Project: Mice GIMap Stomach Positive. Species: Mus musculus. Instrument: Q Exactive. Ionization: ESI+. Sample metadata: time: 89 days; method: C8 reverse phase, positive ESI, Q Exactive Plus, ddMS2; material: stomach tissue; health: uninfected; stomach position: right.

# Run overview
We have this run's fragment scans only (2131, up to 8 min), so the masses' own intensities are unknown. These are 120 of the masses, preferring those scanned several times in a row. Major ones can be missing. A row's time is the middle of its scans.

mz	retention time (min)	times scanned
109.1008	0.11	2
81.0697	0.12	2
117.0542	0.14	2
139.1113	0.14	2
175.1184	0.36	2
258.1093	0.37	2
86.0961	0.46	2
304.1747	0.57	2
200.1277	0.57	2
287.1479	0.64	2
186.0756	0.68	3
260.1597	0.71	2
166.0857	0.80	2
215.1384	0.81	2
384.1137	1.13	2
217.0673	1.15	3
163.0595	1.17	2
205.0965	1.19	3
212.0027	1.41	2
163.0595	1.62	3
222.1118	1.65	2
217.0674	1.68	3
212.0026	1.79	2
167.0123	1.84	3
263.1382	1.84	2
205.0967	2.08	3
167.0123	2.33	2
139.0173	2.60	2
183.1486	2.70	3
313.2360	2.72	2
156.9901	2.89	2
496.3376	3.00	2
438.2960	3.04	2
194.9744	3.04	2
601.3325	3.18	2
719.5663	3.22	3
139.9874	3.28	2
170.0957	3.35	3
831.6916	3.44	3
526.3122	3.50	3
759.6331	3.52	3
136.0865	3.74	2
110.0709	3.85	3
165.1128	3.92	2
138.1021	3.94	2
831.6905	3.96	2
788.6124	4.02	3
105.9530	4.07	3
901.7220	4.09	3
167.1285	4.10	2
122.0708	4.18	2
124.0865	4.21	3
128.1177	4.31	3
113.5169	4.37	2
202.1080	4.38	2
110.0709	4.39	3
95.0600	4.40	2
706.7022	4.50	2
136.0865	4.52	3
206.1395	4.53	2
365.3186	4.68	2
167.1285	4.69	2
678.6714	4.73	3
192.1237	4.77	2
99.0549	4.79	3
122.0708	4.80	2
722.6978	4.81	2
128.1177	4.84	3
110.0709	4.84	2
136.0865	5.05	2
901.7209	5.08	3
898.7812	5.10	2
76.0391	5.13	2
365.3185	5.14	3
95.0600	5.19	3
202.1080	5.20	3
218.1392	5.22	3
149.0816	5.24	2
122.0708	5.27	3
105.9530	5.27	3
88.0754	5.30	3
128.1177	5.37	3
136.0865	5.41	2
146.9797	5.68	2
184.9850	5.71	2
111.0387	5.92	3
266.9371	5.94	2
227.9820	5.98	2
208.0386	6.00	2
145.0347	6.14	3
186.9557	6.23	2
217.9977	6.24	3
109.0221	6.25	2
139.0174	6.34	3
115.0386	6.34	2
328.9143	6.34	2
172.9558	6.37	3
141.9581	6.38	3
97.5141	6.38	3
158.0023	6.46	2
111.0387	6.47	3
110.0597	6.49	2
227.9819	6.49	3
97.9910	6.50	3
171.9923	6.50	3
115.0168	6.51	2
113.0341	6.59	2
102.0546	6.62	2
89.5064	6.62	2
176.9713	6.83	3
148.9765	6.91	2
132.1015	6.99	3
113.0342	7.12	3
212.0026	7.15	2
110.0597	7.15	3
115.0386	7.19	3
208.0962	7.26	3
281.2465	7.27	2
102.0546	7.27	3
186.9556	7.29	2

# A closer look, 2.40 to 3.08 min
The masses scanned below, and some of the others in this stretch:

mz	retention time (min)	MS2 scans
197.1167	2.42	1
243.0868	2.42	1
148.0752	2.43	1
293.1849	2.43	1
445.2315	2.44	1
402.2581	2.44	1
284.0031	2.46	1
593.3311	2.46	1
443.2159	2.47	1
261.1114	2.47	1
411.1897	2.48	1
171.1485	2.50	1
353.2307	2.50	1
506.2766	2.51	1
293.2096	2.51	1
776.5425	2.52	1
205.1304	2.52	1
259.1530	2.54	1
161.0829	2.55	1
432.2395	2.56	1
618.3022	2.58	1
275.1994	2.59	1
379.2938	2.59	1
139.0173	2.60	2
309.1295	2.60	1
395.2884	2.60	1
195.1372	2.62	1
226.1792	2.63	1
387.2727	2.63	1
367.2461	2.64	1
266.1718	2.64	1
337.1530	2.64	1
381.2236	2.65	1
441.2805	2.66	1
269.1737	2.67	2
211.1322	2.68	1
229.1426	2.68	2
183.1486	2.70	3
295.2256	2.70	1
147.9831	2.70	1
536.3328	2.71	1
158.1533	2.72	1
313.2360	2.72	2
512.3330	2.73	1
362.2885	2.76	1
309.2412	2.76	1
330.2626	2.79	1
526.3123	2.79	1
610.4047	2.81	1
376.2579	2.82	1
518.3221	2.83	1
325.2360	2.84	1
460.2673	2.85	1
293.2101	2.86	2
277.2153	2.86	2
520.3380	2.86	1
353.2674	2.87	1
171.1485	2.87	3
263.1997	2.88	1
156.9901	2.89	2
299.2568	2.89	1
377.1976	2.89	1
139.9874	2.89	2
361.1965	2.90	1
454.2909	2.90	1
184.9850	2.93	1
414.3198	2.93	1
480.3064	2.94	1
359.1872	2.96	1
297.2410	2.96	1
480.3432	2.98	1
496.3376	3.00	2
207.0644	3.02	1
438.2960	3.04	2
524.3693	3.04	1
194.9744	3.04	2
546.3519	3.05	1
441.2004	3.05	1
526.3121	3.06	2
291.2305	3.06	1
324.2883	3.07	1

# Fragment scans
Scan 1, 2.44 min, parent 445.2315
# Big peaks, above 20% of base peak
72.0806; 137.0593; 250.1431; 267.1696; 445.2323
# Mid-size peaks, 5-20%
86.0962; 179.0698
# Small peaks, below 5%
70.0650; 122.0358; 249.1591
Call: Tentatively JBIR-94, COc1cc(CCC(=O)NCCCCNC(=O)CCc2ccc(O)c(OC)c2)ccc1O (C24H32N2O6, [M+H]+). Estimated probability 0.69. Class: Phenols.
Candidates for C24H32N2O6 [M+H]+, with the chance of each: JBIR-94, COc1cc(CCC(=O)NCCCCNC(=O)CCc2ccc(O)c(OC)c2)ccc1O 69%; something else 31%
Peak assignments: 445.2323 precursor; 267.1696 C14H23N2O3+; 250.1431 C14H20NO3+; 249.1591 C14H21N2O2+; 179.0698 C10H11O3+; 137.0593 C8H9O2+; 86.0962 C5H12N+; 72.0806 C4H10N+

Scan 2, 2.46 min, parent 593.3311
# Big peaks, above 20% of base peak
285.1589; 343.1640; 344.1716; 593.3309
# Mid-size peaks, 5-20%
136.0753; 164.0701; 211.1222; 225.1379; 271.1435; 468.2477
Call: Likely formula C33H44N4O6 ([M+H]+, ion C33H45N4O6+). Estimated probability 0.74. Class: Tetrapyrroles and derivatives.
Candidates for C33H44N4O6 [M+H]+, with the chance of each: CCC1=C(C)C(CC2=NC(=Cc3[nH]c(CC4NC(=O)C(C)C4CC)c(C)c3CCC(=O)O)C(CCC(=O)O)=C2C)NC1=O (in silico) 17%; something else 83%
Peak assignments: 593.3309 precursor; 468.2477 C26H34N3O5+; 344.1716 C19H24N2O4+•; 343.1640 C19H23N2O4+; 285.1589 C17H21N2O2+; 271.1435 C16H19N2O2+; 225.1379 C15H17N2+; 211.1222 C14H15N2+; 164.0701 C9H10NO2+; 136.0753 C8H10NO+

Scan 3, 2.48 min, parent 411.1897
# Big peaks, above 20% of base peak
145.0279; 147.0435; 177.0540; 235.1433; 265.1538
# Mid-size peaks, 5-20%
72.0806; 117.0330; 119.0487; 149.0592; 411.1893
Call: [M+H]+ of C23H26N2O5, probably COc1cc(C=CC(=O)NCCCCNC(=O)C=Cc2ccc(O)cc2)ccc1O. Estimated probability 0.73. Class: Cinnamic acids and derivatives.
Candidates for C23H26N2O5 [M+H]+, with the chance of each: COc1cc(C=CC(=O)NCCCCNC(=O)C=Cc2ccc(O)cc2)ccc1O 73%; Coumaroyl feruloylputrescine, COc1cc(C=CC(=O)N(CCCCN)C(=O)C=Cc2ccc(O)cc2)ccc1O 4%; something else 23%
Peak assignments: 411.1893 precursor; 265.1538 C14H21N2O3+; 235.1433 C13H19N2O2+ (*NCCCCNC(=O)C=Cc1ccc(O)cc1); 177.0540 C10H9O3+ feruloyl acylium; 149.0592 C9H9O2+; 147.0435 C9H7O2+ coumaroyl acylium; 145.0279 C9H5O2+; 119.0487 C8H7O+ (*C=Cc1ccc(O)cc1); 117.0330 C8H5O+; 72.0806 C4H10N+

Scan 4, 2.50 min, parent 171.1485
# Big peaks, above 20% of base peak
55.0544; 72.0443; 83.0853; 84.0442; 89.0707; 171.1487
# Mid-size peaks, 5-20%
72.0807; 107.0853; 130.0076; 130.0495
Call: Likely formula C9H18N2O ([M+H]+, ion C9H19N2O+). Estimated probability 0.91.
Candidates for C9H18N2O [M+H]+, with the chance of each: 3-Cyclohexyl-1,1-dimethylurea, CN(C)C(=O)NC1CCCCC1 14%; something else 86%
Peak assignments: 171.1487 precursor; 107.0853 C8H11+; 89.0707 C3H9N2O+ (C6H10 lost); 84.0442 C4H6NO+ (C5H13N lost); 83.0853 C6H11+ (C3H8N2O lost); 72.0807 C4H10N+ (C5H9NO lost); 72.0443 C3H6NO+ (C6H13N lost); 55.0544 C4H7+

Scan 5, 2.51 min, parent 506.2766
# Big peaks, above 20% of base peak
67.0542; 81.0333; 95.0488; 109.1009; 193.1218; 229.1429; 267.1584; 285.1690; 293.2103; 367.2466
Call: Formula candidates: C24H44NO8S+, score 0.89. Top candidate: [M+H]+ of C24H43NO8S. Under C24H44NO8S+: fragments: 367.2466 C21H35O5+, 293.2103 C18H29O3+, 285.1690 C15H25O5+, 267.1584 C15H23O4+, 229.1429 C12H21O4+, 193.1218 C12H17O2+, 109.1009 C8H13+, 95.0488 C6H7O+, 81.0333 C5H5O+, 67.0542 C5H7+.

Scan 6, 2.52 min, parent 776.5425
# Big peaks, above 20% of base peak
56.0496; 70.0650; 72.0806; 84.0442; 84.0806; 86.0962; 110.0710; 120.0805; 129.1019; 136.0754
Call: Low-mass fragments fit 136.0754 C8H10NO+, 129.1019 C6H13N2O+, 120.0805 C8H10N+, 110.0710 C5H8N3+, 86.0962 C5H12N+, 84.0806 C5H10N+, 84.0442 C4H6NO+, 72.0806 C4H10N+, 70.0650 C4H8N+, 56.0496 C3H6N+.

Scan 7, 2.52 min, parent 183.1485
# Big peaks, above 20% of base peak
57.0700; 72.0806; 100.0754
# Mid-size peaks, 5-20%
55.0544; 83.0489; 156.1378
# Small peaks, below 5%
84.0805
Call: The ion is C10H19N2O+. Estimated probability 1.00.
Peak assignments: 156.1378 C9H18NO+ (HCN lost); 100.0754 C5H10NO+ (C5H9N lost); 83.0489 C5H7O+; 72.0806 C4H10N+; 57.0700 C4H9+; 55.0544 C4H7+

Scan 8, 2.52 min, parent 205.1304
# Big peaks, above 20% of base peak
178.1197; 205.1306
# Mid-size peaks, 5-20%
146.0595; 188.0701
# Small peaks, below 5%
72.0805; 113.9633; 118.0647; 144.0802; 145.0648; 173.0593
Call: Ion formula probably C10H18N2NaO+. Estimated probability 0.77.
Peak assignments: 205.1306 precursor; 178.1197 C9H17NNaO+ (HCN lost); 118.0647 C8H8N+

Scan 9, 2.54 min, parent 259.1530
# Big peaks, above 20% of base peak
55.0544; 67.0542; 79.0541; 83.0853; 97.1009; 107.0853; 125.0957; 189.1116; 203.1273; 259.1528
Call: Losses from the precursor: C6H10O5 to 97.1009. Low-mass fragments fit 125.0957 C8H13O+, 107.0853 C8H11+, 97.1009 C7H13+, 83.0853 C6H11+, 79.0541 C6H7+, 67.0542 C5H7+, 55.0544 C4H7+.

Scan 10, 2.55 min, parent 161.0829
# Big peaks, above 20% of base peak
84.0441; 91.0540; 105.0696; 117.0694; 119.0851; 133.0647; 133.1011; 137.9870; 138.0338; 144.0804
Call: Low-mass fragments fit 144.0804 C10H10N+, 119.0851 C9H11+, 117.0694 C9H9+, 105.0696 C8H9+, 91.0540 C7H7+.

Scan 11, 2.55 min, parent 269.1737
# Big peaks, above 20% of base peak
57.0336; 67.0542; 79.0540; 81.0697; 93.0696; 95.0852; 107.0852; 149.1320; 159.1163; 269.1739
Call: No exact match. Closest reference: Dodecanedioic acid, O=C(O)CCCCCCCCCCC(=O)O ([M+H-H2O]+ 213.1485), shifted by +56.0262 (+C3H4O). That gives C15H25O4+. The link is tentative.
Peak assignments: 269.1739 precursor; 159.1163 C12H15+; 149.1320 C11H17+; 107.0852 C8H11+; 95.0852 C7H11+; 93.0696 C7H9+; 81.0697 C6H9+; 79.0540 C6H7+; 67.0542 C5H7+; 57.0336 C3H5O+

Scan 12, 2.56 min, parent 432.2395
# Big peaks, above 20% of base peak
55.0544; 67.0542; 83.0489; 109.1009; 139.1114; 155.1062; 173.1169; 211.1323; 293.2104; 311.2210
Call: Ion formula probably C21H38NO6S+. Another ion of the same compound would help confirm this. Estimated probability 0.85.
Peak assignments: 311.2210 C18H31O4+; 293.2104 C18H29O3+; 211.1323 C12H19O3+; 173.1169 C9H17O3+; 155.1062 C9H15O2+; 139.1114 C9H15O+; 109.1009 C8H13+; 83.0489 C5H7O+; 67.0542 C5H7+; 55.0544 C4H7+

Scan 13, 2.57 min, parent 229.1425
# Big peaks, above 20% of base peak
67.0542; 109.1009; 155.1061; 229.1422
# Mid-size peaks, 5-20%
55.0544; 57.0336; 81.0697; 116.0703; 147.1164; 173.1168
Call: The ion is C12H21O4+. Estimated probability 0.99.
Peak assignments: 229.1422 precursor; 173.1168 C9H17O3+ (C3H4O lost); 155.1061 C9H15O2+ (C3H6O2 lost); 147.1164 C11H15+; 109.1009 C8H13+; 81.0697 C6H9+; 67.0542 C5H7+; 57.0336 C3H5O+; 55.0544 C4H7+

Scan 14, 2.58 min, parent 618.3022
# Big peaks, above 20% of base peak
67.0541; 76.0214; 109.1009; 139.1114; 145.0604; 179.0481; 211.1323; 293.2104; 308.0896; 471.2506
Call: Ion formula probably C28H48N3O10S+. Another ion of the same compound would help confirm this. Estimated probability 0.51.
Peak assignments: 471.2506 C23H39N2O6S+; 293.2104 C18H29O3+; 211.1323 C12H19O3+; 145.0604 C5H9N2O3+; 139.1114 C9H15O+; 109.1009 C8H13+; 76.0214 C2H6NS+; 67.0541 C5H7+

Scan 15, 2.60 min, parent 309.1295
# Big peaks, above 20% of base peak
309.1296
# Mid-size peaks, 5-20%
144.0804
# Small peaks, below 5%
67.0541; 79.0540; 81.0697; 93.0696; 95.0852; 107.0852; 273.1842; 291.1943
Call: Ion formula probably C14H22NaO6+. Estimated probability 0.50.
Peak assignments: 309.1296 precursor; 107.0852 C8H11+; 95.0852 C7H11+; 93.0696 C7H9+; 81.0697 C6H9+; 79.0540 C6H7+; 67.0541 C5H7+

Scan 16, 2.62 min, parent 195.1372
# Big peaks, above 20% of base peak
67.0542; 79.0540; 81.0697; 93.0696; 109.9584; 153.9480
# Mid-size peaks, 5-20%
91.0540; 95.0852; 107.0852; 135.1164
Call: The ion is C12H19O2+. Estimated probability 1.00.
Peak assignments: 135.1164 C10H15+ (C2H4O2 lost); 107.0852 C8H11+ (C4H8O2 lost); 95.0852 C7H11+; 93.0696 C7H9+; 91.0540 C7H7+; 81.0697 C6H9+; 79.0540 C6H7+; 67.0542 C5H7+

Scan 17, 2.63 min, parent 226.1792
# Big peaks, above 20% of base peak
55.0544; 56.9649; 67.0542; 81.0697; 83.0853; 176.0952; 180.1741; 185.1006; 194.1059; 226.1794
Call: Ion formula probably C13H24NO2+. Estimated probability 0.90.
Peak assignments: 226.1794 precursor; 180.1741 C12H22N+ (CH2O2 lost); 83.0853 C6H11+; 81.0697 C6H9+; 67.0542 C5H7+; 55.0544 C4H7+

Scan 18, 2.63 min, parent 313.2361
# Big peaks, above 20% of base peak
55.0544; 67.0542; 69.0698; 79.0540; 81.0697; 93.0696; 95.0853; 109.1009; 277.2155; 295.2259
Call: The ion is C18H33O4+. Estimated probability 1.00.
Candidates for C18H32O4 [M+H]+, with the chance of each: CCCCCC(=O)CCCC(=O)CCCCCCCC(=O)O (in silico) 8%; something else 92%
Peak assignments: 295.2259 C18H31O3+ (H2O lost); 277.2155 C18H29O2+ (2 H2O lost); 109.1009 C8H13+; 95.0853 C7H11+; 93.0696 C7H9+; 81.0697 C6H9+; 79.0540 C6H7+; 69.0698 C5H9+; 67.0542 C5H7+; 55.0544 C4H7+

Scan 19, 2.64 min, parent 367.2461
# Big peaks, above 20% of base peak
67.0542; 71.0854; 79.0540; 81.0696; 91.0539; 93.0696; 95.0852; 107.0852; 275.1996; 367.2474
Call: Ion formula probably C21H35O5+. Estimated probability 0.69.
Peak assignments: 367.2474 precursor; 275.1996 C18H27O2+ (C3H8O3 lost); 107.0852 C8H11+; 95.0852 C7H11+; 93.0696 C7H9+; 91.0539 C7H7+; 81.0696 C6H9+; 79.0540 C6H7+; 71.0854 C5H11+; 67.0542 C5H7+

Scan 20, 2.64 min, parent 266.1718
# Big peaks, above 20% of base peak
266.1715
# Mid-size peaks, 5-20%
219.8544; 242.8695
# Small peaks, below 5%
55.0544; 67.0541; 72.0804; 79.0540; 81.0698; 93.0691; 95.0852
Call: The ion is C13H25NNaO3+. Another ion of the same compound would help confirm this.

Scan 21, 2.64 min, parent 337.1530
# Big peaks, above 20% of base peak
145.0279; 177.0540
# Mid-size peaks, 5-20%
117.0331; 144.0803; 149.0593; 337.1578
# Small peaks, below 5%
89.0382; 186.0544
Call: [M+H]+ of C20H20N2O3, probably COc1cc(C=CC(=O)NCCc2c[nH]c3ccccc23)ccc1O. Estimated probability 0.76.
Candidates for C20H20N2O3 [M+H]+, with the chance of each: COc1cc(C=CC(=O)NCCc2c[nH]c3ccccc23)ccc1O 76%; something else 24%
Peak assignments: 177.0540 C10H9O3+ feruloyl acylium; 149.0593 C9H9O2+ (*C=Cc1ccc(O)c(OC)c1); 145.0279 C9H5O2+; 144.0803 C10H10N+ (*CCc1c[nH]c2ccccc12); 117.0331 C8H5O+; 89.0382 C7H5+

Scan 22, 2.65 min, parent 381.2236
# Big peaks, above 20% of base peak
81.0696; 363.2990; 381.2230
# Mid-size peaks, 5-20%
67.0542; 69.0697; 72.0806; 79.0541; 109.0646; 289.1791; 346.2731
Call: The ion is C19H34NaO6+. Another ion of the same compound would help confirm this. Estimated probability 0.96.
Peak assignments: 381.2230 precursor; 289.1791 C18H25O3+; 109.0646 C7H9O+; 81.0696 C6H9+; 79.0541 C6H7+; 69.0697 C5H9+; 67.0542 C5H7+

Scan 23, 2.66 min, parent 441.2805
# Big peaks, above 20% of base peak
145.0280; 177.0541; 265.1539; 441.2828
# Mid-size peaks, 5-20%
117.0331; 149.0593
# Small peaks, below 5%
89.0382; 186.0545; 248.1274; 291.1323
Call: Ion formula probably C22H42NaO7+. Another ion of the same compound would help confirm this. Estimated probability 0.73.
Peak assignments: 441.2828 precursor; 177.0541 C10H9O3+; 149.0593 C9H9O2+; 145.0280 C9H5O2+; 117.0331 C8H5O+; 89.0382 C7H5+

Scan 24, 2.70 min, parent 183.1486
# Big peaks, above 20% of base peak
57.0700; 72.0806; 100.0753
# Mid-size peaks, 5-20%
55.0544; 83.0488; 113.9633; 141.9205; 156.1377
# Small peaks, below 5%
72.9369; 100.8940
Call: The ion is C10H19N2O+. Estimated probability 1.00.
Peak assignments: 156.1377 C9H18NO+ (HCN lost); 100.0753 C5H10NO+ (C5H9N lost); 83.0488 C5H7O+; 72.0806 C4H10N+; 57.0700 C4H9+; 55.0544 C4H7+

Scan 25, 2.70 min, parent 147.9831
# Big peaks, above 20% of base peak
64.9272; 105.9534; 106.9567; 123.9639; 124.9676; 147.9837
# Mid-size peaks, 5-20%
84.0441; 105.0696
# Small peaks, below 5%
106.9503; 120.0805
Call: Reads as inorganic or metal-containing ion. Estimated probability 0.80.

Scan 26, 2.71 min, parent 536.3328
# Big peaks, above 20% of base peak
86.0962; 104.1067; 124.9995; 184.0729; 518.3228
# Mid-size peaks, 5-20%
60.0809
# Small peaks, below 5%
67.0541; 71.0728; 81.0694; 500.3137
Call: A weak lead: LPC 18:2;O, C26H50NO8P, [M+H]+. Estimated probability 0.95.
Peak assignments: 518.3228 C26H49NO7P+ (H2O lost); 500.3137 C26H47NO6P+ (2 H2O lost); 184.0729 C5H15NO4P+; 124.9995 C2H6O4P+; 104.1067 C5H14NO+; 86.0962 C5H12N+; 60.0809 C3H10N+

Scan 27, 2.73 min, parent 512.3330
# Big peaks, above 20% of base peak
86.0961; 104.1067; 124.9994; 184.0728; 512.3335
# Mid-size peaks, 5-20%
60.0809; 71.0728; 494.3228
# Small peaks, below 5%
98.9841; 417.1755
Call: A weak lead: LPC 16:0;O, C24H50NO8P, [M+H]+. Estimated probability 0.98.
Peak assignments: 512.3335 precursor; 494.3228 C24H49NO7P+ (H2O lost); 184.0728 C5H15NO4P+; 124.9994 C2H6O4P+; 104.1067 C5H14NO+; 86.0961 C5H12N+; 60.0809 C3H10N+

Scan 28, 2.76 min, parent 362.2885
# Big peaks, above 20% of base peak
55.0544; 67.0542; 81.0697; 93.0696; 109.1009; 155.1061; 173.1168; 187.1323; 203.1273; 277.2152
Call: Likely formula C19H36O5 ([M+NH4]+, ion C19H40NO5+). Estimated probability 0.99. Class: Fatty Acyls.
Peak assignments: 277.2152 C18H29O2+; 203.1273 C10H19O4+; 187.1323 C10H19O3+; 173.1168 C9H17O3+; 155.1061 C9H15O2+; 109.1009 C8H13+; 93.0696 C7H9+; 81.0697 C6H9+; 67.0542 C5H7+; 55.0544 C4H7+

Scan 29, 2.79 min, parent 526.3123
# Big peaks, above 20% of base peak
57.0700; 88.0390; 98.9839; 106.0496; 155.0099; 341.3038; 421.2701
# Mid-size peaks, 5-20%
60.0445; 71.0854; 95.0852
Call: [M+H]+ of LPS 18:0, C24H48NO9P. Estimated probability 0.95.
Peak assignments: 421.2701 C21H42O6P+; 341.3038 C21H41O3+; 155.0099 C3H8O5P+; 106.0496 C3H8NO3+; 98.9839 H4O4P+; 95.0852 C7H11+; 88.0390 C3H6NO2+; 71.0854 C5H11+; 60.0445 C2H6NO+; 57.0700 C4H9+

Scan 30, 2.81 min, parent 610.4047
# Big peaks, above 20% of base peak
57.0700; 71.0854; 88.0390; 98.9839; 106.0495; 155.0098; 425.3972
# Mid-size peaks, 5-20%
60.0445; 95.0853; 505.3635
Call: [M+H]+ of LPS 24:0, C30H60NO9P. Estimated probability 0.95.
Peak assignments: 505.3635 C27H54O6P+; 425.3972 C27H53O3+; 155.0098 C3H8O5P+; 106.0495 C3H8NO3+; 98.9839 H4O4P+; 95.0853 C7H11+; 88.0390 C3H6NO2+; 71.0854 C5H11+; 60.0445 C2H6NO+; 57.0700 C4H9+

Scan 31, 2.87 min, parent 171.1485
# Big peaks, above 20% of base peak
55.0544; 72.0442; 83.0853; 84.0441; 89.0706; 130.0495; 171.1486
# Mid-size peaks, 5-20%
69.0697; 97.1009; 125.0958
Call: Likely formula C9H18N2O ([M+H]+, ion C9H19N2O+). Estimated probability 0.90.
Candidates for C9H18N2O [M+H]+, with the chance of each: 3-Cyclohexyl-1,1-dimethylurea, CN(C)C(=O)NC1CCCCC1 14%; something else 86%
Peak assignments: 171.1486 precursor; 125.0958 C8H13O+ (CH6N2 lost); 97.1009 C7H13+ (C2H6N2O lost); 89.0706 C3H9N2O+ (C6H10 lost); 84.0441 C4H6NO+ (C5H13N lost); 83.0853 C6H11+ (C3H8N2O lost); 72.0442 C3H6NO+ (C6H13N lost); 69.0697 C5H9+; 55.0544 C4H7+

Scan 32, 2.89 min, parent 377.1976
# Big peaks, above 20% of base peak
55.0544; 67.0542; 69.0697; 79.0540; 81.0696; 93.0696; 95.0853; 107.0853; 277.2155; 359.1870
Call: Losses from the precursor: H2O to 359.1870. Formula candidates: C20H30N2O3P+, score 0.50; C21H30ClN2O2+, score 0.46. Top candidate: [M+H]+ of C20H29N2O3P. Under C20H30N2O3P+: fragment formulas: 107.0853 C8H11+, 95.0853 C7H11+, 93.0696 C7H9+, 81.0696 C6H9+, 79.0540 C6H7+, 69.0697 C5H9+, 67.0542 C5H7+, 55.0544 C4H7+.

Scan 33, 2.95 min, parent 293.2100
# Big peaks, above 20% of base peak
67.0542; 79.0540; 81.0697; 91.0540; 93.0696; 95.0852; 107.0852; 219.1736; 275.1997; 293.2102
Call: The ion is C18H29O3+. Estimated probability 1.00.
Peak assignments: 293.2102 precursor; 275.1997 C18H27O2+ (H2O lost); 219.1736 C15H23O+ (C3H6O2 lost); 107.0852 C8H11+; 95.0852 C7H11+; 93.0696 C7H9+; 91.0540 C7H7+; 81.0697 C6H9+; 79.0540 C6H7+; 67.0542 C5H7+

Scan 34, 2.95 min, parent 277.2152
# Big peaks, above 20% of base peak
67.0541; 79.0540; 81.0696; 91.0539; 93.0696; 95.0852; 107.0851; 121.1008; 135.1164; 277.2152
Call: The ion is C18H29O2+. Estimated probability 1.00.
Peak assignments: 277.2152 precursor; 135.1164 C10H15+; 121.1008 C9H13+; 107.0851 C8H11+; 95.0852 C7H11+; 93.0696 C7H9+; 91.0539 C7H7+; 81.0696 C6H9+; 79.0540 C6H7+; 67.0541 C5H7+

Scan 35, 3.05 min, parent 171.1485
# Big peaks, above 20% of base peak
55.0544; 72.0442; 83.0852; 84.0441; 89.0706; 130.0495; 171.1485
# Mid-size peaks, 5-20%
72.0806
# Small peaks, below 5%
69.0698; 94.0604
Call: Likely formula C9H18N2O ([M+H]+, ion C9H19N2O+). Estimated probability 0.91.
Candidates for C9H18N2O [M+H]+, with the chance of each: 3-Cyclohexyl-1,1-dimethylurea, CN(C)C(=O)NC1CCCCC1 14%; something else 86%
Peak assignments: 171.1485 precursor; 89.0706 C3H9N2O+ (C6H10 lost); 84.0441 C4H6NO+ (C5H13N lost); 83.0852 C6H11+ (C3H8N2O lost); 72.0806 C4H10N+ (C5H9NO lost); 72.0442 C3H6NO+ (C6H13N lost); 69.0698 C5H9+; 55.0544 C4H7+

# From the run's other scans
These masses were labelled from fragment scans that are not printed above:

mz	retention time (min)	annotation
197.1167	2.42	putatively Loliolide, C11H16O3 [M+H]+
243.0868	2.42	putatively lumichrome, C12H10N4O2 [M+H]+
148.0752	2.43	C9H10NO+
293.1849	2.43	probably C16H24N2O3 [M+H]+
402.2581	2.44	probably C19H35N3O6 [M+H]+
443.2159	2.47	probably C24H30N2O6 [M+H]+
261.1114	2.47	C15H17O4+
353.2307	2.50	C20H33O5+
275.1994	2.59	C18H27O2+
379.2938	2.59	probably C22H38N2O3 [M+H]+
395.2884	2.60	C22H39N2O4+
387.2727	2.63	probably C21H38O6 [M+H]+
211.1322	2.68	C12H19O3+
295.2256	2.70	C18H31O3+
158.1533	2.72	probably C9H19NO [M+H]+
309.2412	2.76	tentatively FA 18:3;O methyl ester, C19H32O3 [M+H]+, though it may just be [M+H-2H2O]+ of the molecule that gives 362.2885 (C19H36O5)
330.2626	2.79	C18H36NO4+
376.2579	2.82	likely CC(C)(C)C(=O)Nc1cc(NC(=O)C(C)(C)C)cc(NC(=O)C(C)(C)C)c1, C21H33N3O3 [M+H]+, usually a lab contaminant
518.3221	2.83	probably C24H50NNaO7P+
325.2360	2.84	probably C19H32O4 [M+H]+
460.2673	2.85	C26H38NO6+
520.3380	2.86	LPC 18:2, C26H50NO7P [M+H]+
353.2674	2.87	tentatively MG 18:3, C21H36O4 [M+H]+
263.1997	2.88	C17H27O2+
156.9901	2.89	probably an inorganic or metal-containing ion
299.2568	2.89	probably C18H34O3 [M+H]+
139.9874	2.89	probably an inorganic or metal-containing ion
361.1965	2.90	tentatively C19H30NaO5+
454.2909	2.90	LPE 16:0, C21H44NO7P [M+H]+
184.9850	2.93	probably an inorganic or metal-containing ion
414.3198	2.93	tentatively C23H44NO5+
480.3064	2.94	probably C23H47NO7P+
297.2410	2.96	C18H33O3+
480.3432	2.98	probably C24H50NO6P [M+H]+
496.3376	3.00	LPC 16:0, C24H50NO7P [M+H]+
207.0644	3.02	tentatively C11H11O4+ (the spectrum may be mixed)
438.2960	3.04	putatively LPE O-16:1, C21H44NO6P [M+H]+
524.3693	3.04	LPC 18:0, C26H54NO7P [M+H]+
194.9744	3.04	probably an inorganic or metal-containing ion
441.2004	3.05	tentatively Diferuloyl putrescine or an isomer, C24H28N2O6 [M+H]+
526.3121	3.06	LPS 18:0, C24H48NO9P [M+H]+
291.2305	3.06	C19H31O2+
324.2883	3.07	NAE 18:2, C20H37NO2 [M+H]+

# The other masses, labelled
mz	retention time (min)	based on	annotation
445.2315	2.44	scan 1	tentatively JBIR-94, C24H32N2O6 [M+H]+
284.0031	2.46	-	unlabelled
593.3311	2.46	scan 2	probably C33H44N4O6 [M+H]+
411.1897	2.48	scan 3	likely COc1cc(C=CC(=O)NCCCCNC(=O)C=Cc2ccc(O)cc2)ccc1O, C23H26N2O5 [M+H]+
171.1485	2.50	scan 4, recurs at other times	probably C9H18N2O [M+H]+ (perhaps background, or a peak's tail)
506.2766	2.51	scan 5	unlabelled
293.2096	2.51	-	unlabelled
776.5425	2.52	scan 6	unlabelled
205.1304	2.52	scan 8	tentatively C10H18N2NaO+
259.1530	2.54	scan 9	unlabelled
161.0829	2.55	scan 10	unlabelled
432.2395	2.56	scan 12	tentatively C21H38NO6S+
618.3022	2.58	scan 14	tentatively C28H48N3O10S+
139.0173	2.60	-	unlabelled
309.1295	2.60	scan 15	tentatively C14H22NaO6+
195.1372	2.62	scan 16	C12H19O2+
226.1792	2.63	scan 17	tentatively C13H24NO2+
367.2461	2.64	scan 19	tentatively C21H35O5+
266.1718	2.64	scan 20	probably C13H25NNaO3+
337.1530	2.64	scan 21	likely COc1cc(C=CC(=O)NCCc2c[nH]c3ccccc23)ccc1O, C20H20N2O3 [M+H]+
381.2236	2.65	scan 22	probably C19H34NaO6+
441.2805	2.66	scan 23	tentatively C22H42NaO7+
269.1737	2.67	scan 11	C15H25O4+
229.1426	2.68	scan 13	C12H21O4+
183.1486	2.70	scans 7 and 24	C10H19N2O+
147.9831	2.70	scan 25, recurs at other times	probably an inorganic or metal-containing ion (perhaps background, or a peak's tail)
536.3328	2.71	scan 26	tentatively LPC 18:2;O, C26H50NO8P [M+H]+
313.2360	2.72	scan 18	C18H33O4+
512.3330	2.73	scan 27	tentatively LPC 16:0;O, C24H50NO8P [M+H]+
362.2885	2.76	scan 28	probably C19H36O5 [M+NH4]+
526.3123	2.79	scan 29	LPS 18:0, C24H48NO9P [M+H]+
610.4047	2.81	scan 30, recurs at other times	LPS 24:0, C30H60NO9P [M+H]+ (perhaps background, or a peak's tail)
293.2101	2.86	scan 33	C18H29O3+
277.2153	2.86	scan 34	C18H29O2+
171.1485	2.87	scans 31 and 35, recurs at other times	probably C9H18N2O [M+H]+ (perhaps background, or a peak's tail)
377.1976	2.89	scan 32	unlabelled
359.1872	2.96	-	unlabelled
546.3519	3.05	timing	probably [M+Na]+ of the molecule that gives 524.3693 (LPC 18:0)

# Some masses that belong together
- At 3.04 min, 2 masses probably come from one molecule, LPC 18:0 (C26H54NO7P): 524.3693 [M+H]+ and 546.3519 [M+Na]+.